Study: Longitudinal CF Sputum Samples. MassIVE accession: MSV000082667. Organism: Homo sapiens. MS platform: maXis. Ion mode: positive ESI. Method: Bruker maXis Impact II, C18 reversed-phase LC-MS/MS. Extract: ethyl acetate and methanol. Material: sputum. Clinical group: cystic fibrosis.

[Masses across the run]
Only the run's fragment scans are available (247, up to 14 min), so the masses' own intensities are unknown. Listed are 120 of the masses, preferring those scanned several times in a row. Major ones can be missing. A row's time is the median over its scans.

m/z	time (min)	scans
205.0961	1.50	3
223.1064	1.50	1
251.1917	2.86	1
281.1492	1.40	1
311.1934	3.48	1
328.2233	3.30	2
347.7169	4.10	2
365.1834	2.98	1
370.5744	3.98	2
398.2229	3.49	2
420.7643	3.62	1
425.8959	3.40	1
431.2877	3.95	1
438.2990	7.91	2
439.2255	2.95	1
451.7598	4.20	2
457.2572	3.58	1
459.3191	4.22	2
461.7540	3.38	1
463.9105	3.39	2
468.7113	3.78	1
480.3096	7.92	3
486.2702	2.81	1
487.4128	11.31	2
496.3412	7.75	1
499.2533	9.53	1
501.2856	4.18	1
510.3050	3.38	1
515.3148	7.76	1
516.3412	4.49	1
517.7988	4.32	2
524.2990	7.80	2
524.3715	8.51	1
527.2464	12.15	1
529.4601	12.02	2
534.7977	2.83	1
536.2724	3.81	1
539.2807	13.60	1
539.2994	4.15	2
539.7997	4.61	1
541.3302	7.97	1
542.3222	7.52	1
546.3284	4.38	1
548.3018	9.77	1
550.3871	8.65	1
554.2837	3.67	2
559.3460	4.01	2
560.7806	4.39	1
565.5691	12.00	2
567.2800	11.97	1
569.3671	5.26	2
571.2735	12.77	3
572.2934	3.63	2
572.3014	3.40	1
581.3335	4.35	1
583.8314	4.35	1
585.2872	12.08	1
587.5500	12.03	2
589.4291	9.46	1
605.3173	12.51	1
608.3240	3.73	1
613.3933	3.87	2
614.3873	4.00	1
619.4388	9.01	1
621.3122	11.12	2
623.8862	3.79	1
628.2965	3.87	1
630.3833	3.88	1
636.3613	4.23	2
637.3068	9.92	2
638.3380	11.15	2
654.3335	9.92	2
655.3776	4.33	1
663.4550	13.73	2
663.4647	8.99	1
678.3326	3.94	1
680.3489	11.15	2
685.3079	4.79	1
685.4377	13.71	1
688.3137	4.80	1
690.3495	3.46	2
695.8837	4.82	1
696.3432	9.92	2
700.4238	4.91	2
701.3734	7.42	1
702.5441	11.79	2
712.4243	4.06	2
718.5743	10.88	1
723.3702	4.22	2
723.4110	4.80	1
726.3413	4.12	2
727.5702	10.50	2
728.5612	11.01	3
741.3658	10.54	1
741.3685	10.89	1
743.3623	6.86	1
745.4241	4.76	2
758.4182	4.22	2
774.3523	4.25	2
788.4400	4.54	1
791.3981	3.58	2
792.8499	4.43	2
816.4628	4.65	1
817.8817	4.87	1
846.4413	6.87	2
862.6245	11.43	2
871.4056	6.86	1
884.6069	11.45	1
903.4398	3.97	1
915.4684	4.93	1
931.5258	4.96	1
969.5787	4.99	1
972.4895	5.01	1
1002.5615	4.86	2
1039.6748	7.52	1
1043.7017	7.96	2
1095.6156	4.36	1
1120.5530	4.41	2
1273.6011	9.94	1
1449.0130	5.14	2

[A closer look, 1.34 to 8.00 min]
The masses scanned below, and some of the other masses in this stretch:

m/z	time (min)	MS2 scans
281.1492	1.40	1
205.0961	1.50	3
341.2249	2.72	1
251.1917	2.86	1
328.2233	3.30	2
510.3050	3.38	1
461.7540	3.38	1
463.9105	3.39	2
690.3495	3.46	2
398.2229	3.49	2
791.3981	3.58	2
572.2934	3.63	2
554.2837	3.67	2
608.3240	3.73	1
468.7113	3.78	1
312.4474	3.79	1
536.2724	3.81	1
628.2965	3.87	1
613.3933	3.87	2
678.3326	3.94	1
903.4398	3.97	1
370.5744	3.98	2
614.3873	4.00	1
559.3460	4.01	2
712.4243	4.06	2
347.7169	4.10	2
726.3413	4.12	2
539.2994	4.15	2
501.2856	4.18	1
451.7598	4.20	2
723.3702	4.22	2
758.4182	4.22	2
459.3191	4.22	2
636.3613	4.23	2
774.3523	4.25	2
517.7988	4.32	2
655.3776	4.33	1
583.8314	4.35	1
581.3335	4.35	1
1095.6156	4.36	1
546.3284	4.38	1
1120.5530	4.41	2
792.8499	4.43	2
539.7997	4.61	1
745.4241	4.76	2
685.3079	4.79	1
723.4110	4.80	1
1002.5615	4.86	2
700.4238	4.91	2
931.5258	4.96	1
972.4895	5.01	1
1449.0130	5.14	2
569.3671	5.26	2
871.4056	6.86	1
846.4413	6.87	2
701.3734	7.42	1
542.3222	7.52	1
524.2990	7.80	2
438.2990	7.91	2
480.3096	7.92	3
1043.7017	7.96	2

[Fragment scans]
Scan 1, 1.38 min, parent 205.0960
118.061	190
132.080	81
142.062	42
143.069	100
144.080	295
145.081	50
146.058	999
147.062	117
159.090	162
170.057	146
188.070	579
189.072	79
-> Composition C11H13N2O2+; not identified further. Some main peaks are unassigned, so the spectrum may be mixed.

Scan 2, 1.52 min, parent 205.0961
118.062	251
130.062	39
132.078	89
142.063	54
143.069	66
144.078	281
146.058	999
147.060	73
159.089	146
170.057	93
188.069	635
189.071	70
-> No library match. No formula scored well. Precursor loses NH3 to 188.069, CH2O2 to 159.089.

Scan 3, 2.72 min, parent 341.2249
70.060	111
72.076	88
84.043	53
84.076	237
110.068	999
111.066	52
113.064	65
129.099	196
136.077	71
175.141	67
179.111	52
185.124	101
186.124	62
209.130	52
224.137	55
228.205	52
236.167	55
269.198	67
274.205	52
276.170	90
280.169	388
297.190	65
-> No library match. No formula scored well. Fragments with one fitting formula: 111.066 C4H7N4+, 84.043 C4H6NO+.

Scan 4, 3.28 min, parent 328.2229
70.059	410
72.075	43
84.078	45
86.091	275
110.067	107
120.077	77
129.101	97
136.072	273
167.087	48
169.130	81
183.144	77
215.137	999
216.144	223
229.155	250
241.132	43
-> [M+H]+ of C16H29N3O4; a weak lead is Ile-Pro-Val, CCC(C)C(N)C(=O)N1CCCC1C(=O)NC(C(=O)O)C(C)C or something close to it. Estimated probability 0.52.
Candidates for C16H29N3O4 [M+H]+, with the chance of each: Ile-Pro-Val, CCC(C)C(N)C(=O)N1CCCC1C(=O)NC(C(=O)O)C(C)C: 27%; Leu-Pro-Val, CC(C)CC(N)C(=O)N1CCCC1C(=O)NC(C(=O)O)C(C)C: 13%; none of these: 60%
Fragment ions: 120.077 C3H10N3O2+; 129.101 C6H13N2O+; 136.072 C3H10N3O3+; 215.137 C10H19N2O3+; 229.155 C11H21N2O3+

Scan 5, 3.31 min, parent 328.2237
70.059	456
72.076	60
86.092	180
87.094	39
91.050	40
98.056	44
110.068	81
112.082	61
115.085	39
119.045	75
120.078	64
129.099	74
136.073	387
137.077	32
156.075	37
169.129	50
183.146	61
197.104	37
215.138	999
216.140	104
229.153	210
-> [M+H]+ of C16H29N3O4; a weak lead is Ile-Pro-Val, CCC(C)C(N)C(=O)N1CCCC1C(=O)NC(C(=O)O)C(C)C or something close to it. Estimated probability 0.52.
Candidates for C16H29N3O4 [M+H]+, with the chance of each: Ile-Pro-Val, CCC(C)C(N)C(=O)N1CCCC1C(=O)NC(C(=O)O)C(C)C: 27%; Leu-Pro-Val, CC(C)CC(N)C(=O)N1CCCC1C(=O)NC(C(=O)O)C(C)C: 13%; none of these: 60%
Fragment ions: 119.045 C3H7N2O3+; 215.138 C10H19N2O3+; 229.153 C11H21N2O3+

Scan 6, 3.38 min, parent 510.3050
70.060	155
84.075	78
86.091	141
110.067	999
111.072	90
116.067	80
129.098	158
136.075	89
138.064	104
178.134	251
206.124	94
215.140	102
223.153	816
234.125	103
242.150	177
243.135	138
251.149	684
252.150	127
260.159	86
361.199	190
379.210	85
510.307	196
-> Likely formula C23H39N7O6 ([M+H]+, ion C23H40N7O6+). Estimated probability 0.71.
Fragment ions: 136.075 C8H10NO+; 178.134 C10H16N3+; 206.124 C6H16N5O3+; 215.140 C13H17N3+•; 234.125 C14H18O3+•; 243.135 C12H15N6+; 510.307 C23H40N7O6+ precursor

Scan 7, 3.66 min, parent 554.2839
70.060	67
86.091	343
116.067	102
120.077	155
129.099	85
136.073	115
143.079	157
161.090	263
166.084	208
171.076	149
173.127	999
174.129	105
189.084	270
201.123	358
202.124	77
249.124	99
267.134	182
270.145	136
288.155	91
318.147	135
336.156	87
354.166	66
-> Likely formula C25H39N5O9 ([M+H]+, ion C25H40N5O9+). Estimated probability 0.87.
Candidates for C25H39N5O9 [M+H]+, with the chance of each: CC(C)CC(NC(=O)C(N)CO)C(=O)NC(CO)C(=O)NC(C(=O)NC(Cc1ccccc1)C(=O)O)C(C)O (in silico): 7%; CCC(C)C(NC(=O)C(N)CO)C(=O)NC(CO)C(=O)NC(C(=O)NC(Cc1ccccc1)C(=O)O)C(C)O (in silico): 4%; none of these: 89%
Fragment ions: 166.084 C7H10N4O+•; 171.076 C7H11N2O3+; 173.127 C8H17N2O2+; 201.123 C9H17N2O3+; 249.124 C13H17N2O3+; 267.134 C13H19N2O4+

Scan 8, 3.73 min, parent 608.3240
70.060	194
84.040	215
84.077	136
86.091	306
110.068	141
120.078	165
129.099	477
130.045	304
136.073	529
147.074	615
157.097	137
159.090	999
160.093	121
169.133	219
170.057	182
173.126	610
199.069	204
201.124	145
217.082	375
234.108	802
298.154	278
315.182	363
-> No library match. No formula scored well. Fragments with one fitting formula: 159.090 C10H11N2+.

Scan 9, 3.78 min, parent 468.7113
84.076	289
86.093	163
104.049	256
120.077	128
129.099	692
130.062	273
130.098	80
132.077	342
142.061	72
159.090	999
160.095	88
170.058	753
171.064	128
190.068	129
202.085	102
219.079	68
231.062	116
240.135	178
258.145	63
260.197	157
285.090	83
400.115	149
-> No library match. No formula scored well. Fragments with one fitting formula: 159.090 C10H11N2+, 104.049 C7H6N+.

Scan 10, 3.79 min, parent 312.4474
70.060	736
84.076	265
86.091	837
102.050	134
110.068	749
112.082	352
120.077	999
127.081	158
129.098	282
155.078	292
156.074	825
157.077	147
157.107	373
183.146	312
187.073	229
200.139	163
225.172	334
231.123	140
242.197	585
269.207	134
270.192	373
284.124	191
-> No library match. No formula scored well.

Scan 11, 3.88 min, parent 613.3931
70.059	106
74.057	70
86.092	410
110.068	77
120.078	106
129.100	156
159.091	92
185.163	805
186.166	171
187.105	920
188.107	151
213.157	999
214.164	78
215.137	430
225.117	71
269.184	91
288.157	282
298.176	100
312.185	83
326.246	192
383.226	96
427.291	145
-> Likely formula C29H52N6O8 ([M+H]+, ion C29H53N6O8+). Estimated probability 0.86. Likely class: Polypeptides.
Fragment ions: 159.091 C10H11N2+; 215.137 C10H19N2O3+; 225.117 C6H17N4O5+; 269.184 C14H25N2O3+; 288.157 C17H22NO3+; 312.185 C10H26N5O6+; 326.246 C22H32NO+; 383.226 C18H31N4O5+; 427.291 C21H39N4O5+

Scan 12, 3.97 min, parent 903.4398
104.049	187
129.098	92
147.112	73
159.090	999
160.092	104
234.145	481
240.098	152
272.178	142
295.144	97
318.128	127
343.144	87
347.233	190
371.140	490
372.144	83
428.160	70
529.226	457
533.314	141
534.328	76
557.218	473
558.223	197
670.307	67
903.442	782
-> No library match. No formula scored well. Fragments with one fitting formula: 159.090 C10H11N2+, 147.112 C6H15N2O2+, 104.049 C7H6N+.

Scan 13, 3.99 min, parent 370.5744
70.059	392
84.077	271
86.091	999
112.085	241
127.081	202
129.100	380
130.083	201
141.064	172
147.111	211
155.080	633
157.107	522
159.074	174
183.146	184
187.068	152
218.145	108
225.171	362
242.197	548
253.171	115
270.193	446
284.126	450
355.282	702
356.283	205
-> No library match. No formula scored well. Fragments with one fitting formula: 157.107 C6H13N4O+.

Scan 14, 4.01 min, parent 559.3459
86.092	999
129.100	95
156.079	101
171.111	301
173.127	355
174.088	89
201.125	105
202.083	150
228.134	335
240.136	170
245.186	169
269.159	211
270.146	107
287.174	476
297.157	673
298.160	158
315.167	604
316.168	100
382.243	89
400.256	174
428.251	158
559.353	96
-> Likely formula C25H46N6O8 ([M+H]+, ion C25H47N6O8+). Estimated probability 0.96. Likely class: Carboxylic acids and derivatives.
Fragment ions: 173.127 C8H17N2O2+; 201.125 C12H15N3+•; 228.134 C10H18N3O3+; 245.186 C12H25N2O3+; 287.174 C17H23N2O2+; 315.167 C15H25NO6+•; 400.256 C23H34N3O3+; 428.251 C24H34N3O4+

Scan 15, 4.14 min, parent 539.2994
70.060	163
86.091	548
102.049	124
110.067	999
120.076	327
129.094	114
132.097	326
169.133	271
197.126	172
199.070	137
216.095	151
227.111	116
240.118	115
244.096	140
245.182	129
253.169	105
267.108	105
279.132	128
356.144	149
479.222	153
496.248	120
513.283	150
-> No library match. No formula scored well. Fragments with one fitting formula: 169.133 C9H17N2O+.

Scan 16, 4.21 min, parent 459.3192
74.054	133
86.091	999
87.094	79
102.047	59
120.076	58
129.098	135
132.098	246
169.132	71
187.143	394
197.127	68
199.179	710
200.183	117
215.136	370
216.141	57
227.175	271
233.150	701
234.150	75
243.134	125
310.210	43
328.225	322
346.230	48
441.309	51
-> Likely formula C22H42N4O6 ([M+H]+, ion C22H43N4O6+). Estimated probability 0.97. Likely class: Polypeptides.
Fragment ions: 120.076 C3H10N3O2+; 169.132 C9H17N2O+; 187.143 C9H19N2O2+; 197.127 C10H17N2O2+; 199.179 C11H23N2O+; 227.175 C12H23N2O2+; 233.150 C10H21N2O4+; 243.134 C11H19N2O4+; 310.210 C16H28N3O3+; 328.225 C21H30NO2+

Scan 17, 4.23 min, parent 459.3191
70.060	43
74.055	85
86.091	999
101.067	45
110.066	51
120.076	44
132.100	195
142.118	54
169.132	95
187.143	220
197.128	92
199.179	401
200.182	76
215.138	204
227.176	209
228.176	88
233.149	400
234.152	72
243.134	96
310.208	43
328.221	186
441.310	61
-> Likely formula C22H42N4O6 ([M+H]+, ion C22H43N4O6+). Estimated probability 0.98.
Fragment ions: 120.076 C3H10N3O2+; 169.132 C9H17N2O+; 187.143 C9H19N2O2+; 197.128 C10H17N2O2+; 199.179 C11H23N2O+; 215.138 C10H19N2O3+; 233.149 C10H21N2O4+; 243.134 C11H19N2O4+; 328.221 C16H30N3O4+

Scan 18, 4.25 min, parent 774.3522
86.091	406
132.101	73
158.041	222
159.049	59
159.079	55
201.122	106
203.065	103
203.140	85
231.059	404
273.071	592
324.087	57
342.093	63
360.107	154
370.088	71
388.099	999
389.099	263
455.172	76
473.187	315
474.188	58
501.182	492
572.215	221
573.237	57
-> Best ion formula, uncertain: C32H52N7O15+. Estimated probability 0.55.
Fragment ions: 132.101 C6H14NO2+; 159.079 C11H11O+; 201.122 C9H17N2O3+; 203.065 C7H11N2O5+; 231.059 C8H11N2O6+; 501.182 C20H29N4O11+; 573.237 C24H37N4O12+

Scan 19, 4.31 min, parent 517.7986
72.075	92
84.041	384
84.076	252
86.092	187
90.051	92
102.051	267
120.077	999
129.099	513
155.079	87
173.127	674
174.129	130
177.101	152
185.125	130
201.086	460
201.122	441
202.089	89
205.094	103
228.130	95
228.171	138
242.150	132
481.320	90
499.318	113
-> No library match. No formula scored well.

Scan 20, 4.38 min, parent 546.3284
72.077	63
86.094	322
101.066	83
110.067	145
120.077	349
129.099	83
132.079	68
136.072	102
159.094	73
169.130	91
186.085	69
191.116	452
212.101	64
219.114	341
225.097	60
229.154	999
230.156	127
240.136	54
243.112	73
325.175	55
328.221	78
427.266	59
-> Likely formula C28H43N5O6 ([M+H]+, ion C28H44N5O6+). A better scan would help confirm this. Estimated probability 0.79.
Fragment ions: 120.077 C3H10N3O2+; 212.101 C9H14N3O3+; 225.097 C9H13N4O3+; 229.154 C11H21N2O3+; 240.136 C16H18NO+; 243.112 C14H15N2O2+; 325.175 C16H25N2O5+; 328.221 C16H30N3O4+

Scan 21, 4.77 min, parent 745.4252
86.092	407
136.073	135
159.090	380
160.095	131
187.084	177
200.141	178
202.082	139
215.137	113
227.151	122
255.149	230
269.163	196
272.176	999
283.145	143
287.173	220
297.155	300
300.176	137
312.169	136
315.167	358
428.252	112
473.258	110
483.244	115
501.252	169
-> Best ion formula, uncertain: C36H57N8O9+. Estimated probability 0.54.
Fragment ions: 159.090 C10H11N2+; 215.137 C10H19N2O3+; 255.149 C16H19N2O+; 269.163 C17H21N2O+; 287.173 C17H23N2O2+; 312.169 C18H22N3O2+; 428.252 C24H34N3O4+; 501.252 C22H37N4O9+

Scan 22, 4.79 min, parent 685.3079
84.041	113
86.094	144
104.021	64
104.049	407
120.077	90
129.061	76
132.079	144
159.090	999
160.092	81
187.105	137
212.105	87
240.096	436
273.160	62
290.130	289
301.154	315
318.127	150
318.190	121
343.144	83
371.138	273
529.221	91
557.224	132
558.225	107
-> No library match. No formula scored well. Fragments with one fitting formula: 132.079 C9H10N+, 104.049 C7H6N+.

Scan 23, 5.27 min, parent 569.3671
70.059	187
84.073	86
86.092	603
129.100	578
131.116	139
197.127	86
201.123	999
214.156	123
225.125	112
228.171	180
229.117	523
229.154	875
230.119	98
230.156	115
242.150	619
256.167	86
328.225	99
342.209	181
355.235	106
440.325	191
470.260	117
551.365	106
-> Best ion formula, uncertain: C27H49N6O7+. Estimated probability 0.71.
Fragment ions: 197.127 C10H17N2O2+; 201.123 C9H17N2O3+; 229.154 C11H21N2O3+; 242.150 C11H20N3O3+; 328.225 C21H30NO2+; 355.235 C19H33NO5+•; 440.325 C25H40N6O+•; 470.260 C21H36N5O7+

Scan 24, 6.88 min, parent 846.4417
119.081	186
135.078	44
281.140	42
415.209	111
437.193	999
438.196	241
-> Best ion formula, uncertain: C48H64NO12+. This ion alone may not settle the call. Estimated probability 0.76.
Fragment ions: 415.209 C24H31O6+; 437.193 C26H29O6+

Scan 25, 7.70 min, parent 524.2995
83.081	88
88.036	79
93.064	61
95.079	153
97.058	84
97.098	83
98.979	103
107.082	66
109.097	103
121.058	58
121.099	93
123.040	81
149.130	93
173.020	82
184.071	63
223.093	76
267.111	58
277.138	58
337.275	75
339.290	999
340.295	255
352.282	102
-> Composition C24H47NO9P+; not identified further. A better scan would help confirm this.

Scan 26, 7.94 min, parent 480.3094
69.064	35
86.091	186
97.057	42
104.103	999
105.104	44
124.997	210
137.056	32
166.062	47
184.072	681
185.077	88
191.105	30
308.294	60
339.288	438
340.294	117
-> Composition C23H47NO7P+; not identified further. A better scan would help confirm this.

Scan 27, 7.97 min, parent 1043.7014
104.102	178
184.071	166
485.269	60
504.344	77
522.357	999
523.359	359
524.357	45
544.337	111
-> Composition C52H105N2O14P2+; not identified further. Some main peaks are unassigned, so the spectrum may be mixed.

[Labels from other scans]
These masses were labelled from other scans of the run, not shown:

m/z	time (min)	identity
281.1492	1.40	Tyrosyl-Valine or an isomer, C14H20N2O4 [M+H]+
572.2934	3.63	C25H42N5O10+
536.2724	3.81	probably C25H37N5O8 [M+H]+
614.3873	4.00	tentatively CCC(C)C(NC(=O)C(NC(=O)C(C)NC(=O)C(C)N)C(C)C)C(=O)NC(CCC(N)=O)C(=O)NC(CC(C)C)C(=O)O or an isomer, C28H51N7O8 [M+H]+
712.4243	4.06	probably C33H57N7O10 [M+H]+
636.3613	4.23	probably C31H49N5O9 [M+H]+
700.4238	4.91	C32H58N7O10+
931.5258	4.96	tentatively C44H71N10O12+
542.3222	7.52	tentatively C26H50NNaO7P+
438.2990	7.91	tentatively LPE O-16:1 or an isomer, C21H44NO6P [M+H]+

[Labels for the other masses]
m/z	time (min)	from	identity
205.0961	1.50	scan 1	probably C11H13N2O2+ (the spectrum may be mixed)
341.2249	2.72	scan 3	unassigned
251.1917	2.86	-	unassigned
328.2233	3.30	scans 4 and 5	tentatively Ile-Pro-Val or an isomer, C16H29N3O4 [M+H]+
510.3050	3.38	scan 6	probably C23H39N7O6 [M+H]+
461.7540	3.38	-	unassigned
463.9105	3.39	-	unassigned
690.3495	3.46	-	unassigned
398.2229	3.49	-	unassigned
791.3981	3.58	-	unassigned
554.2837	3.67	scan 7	probably C25H39N5O9 [M+H]+
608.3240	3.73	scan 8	unassigned
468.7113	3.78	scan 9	unassigned
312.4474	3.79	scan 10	unassigned
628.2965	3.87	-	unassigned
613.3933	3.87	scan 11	probably C29H52N6O8 [M+H]+
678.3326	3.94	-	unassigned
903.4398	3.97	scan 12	unassigned
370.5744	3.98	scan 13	unassigned
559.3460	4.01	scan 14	probably C25H46N6O8 [M+H]+
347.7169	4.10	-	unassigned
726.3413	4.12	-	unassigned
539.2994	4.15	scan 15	unassigned
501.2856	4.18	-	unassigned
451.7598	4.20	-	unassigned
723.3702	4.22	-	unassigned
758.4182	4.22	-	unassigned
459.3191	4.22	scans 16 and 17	probably C22H42N4O6 [M+H]+
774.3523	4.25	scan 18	tentatively C32H52N7O15+
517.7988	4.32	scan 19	unassigned
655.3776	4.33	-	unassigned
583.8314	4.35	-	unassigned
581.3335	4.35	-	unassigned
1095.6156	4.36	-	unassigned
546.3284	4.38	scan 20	probably C28H43N5O6 [M+H]+
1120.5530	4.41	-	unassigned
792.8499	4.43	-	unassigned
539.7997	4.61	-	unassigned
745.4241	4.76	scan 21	tentatively C36H57N8O9+
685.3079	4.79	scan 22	unassigned
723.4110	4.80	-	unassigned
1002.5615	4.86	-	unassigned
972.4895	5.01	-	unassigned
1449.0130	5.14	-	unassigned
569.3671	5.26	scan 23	tentatively C27H49N6O7+
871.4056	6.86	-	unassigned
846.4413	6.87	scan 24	tentatively C48H64NO12+
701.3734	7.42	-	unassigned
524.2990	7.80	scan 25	probably C24H47NO9P+
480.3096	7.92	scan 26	probably C23H47NO7P+
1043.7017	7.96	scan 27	probably C52H105N2O14P2+ (the spectrum may be mixed)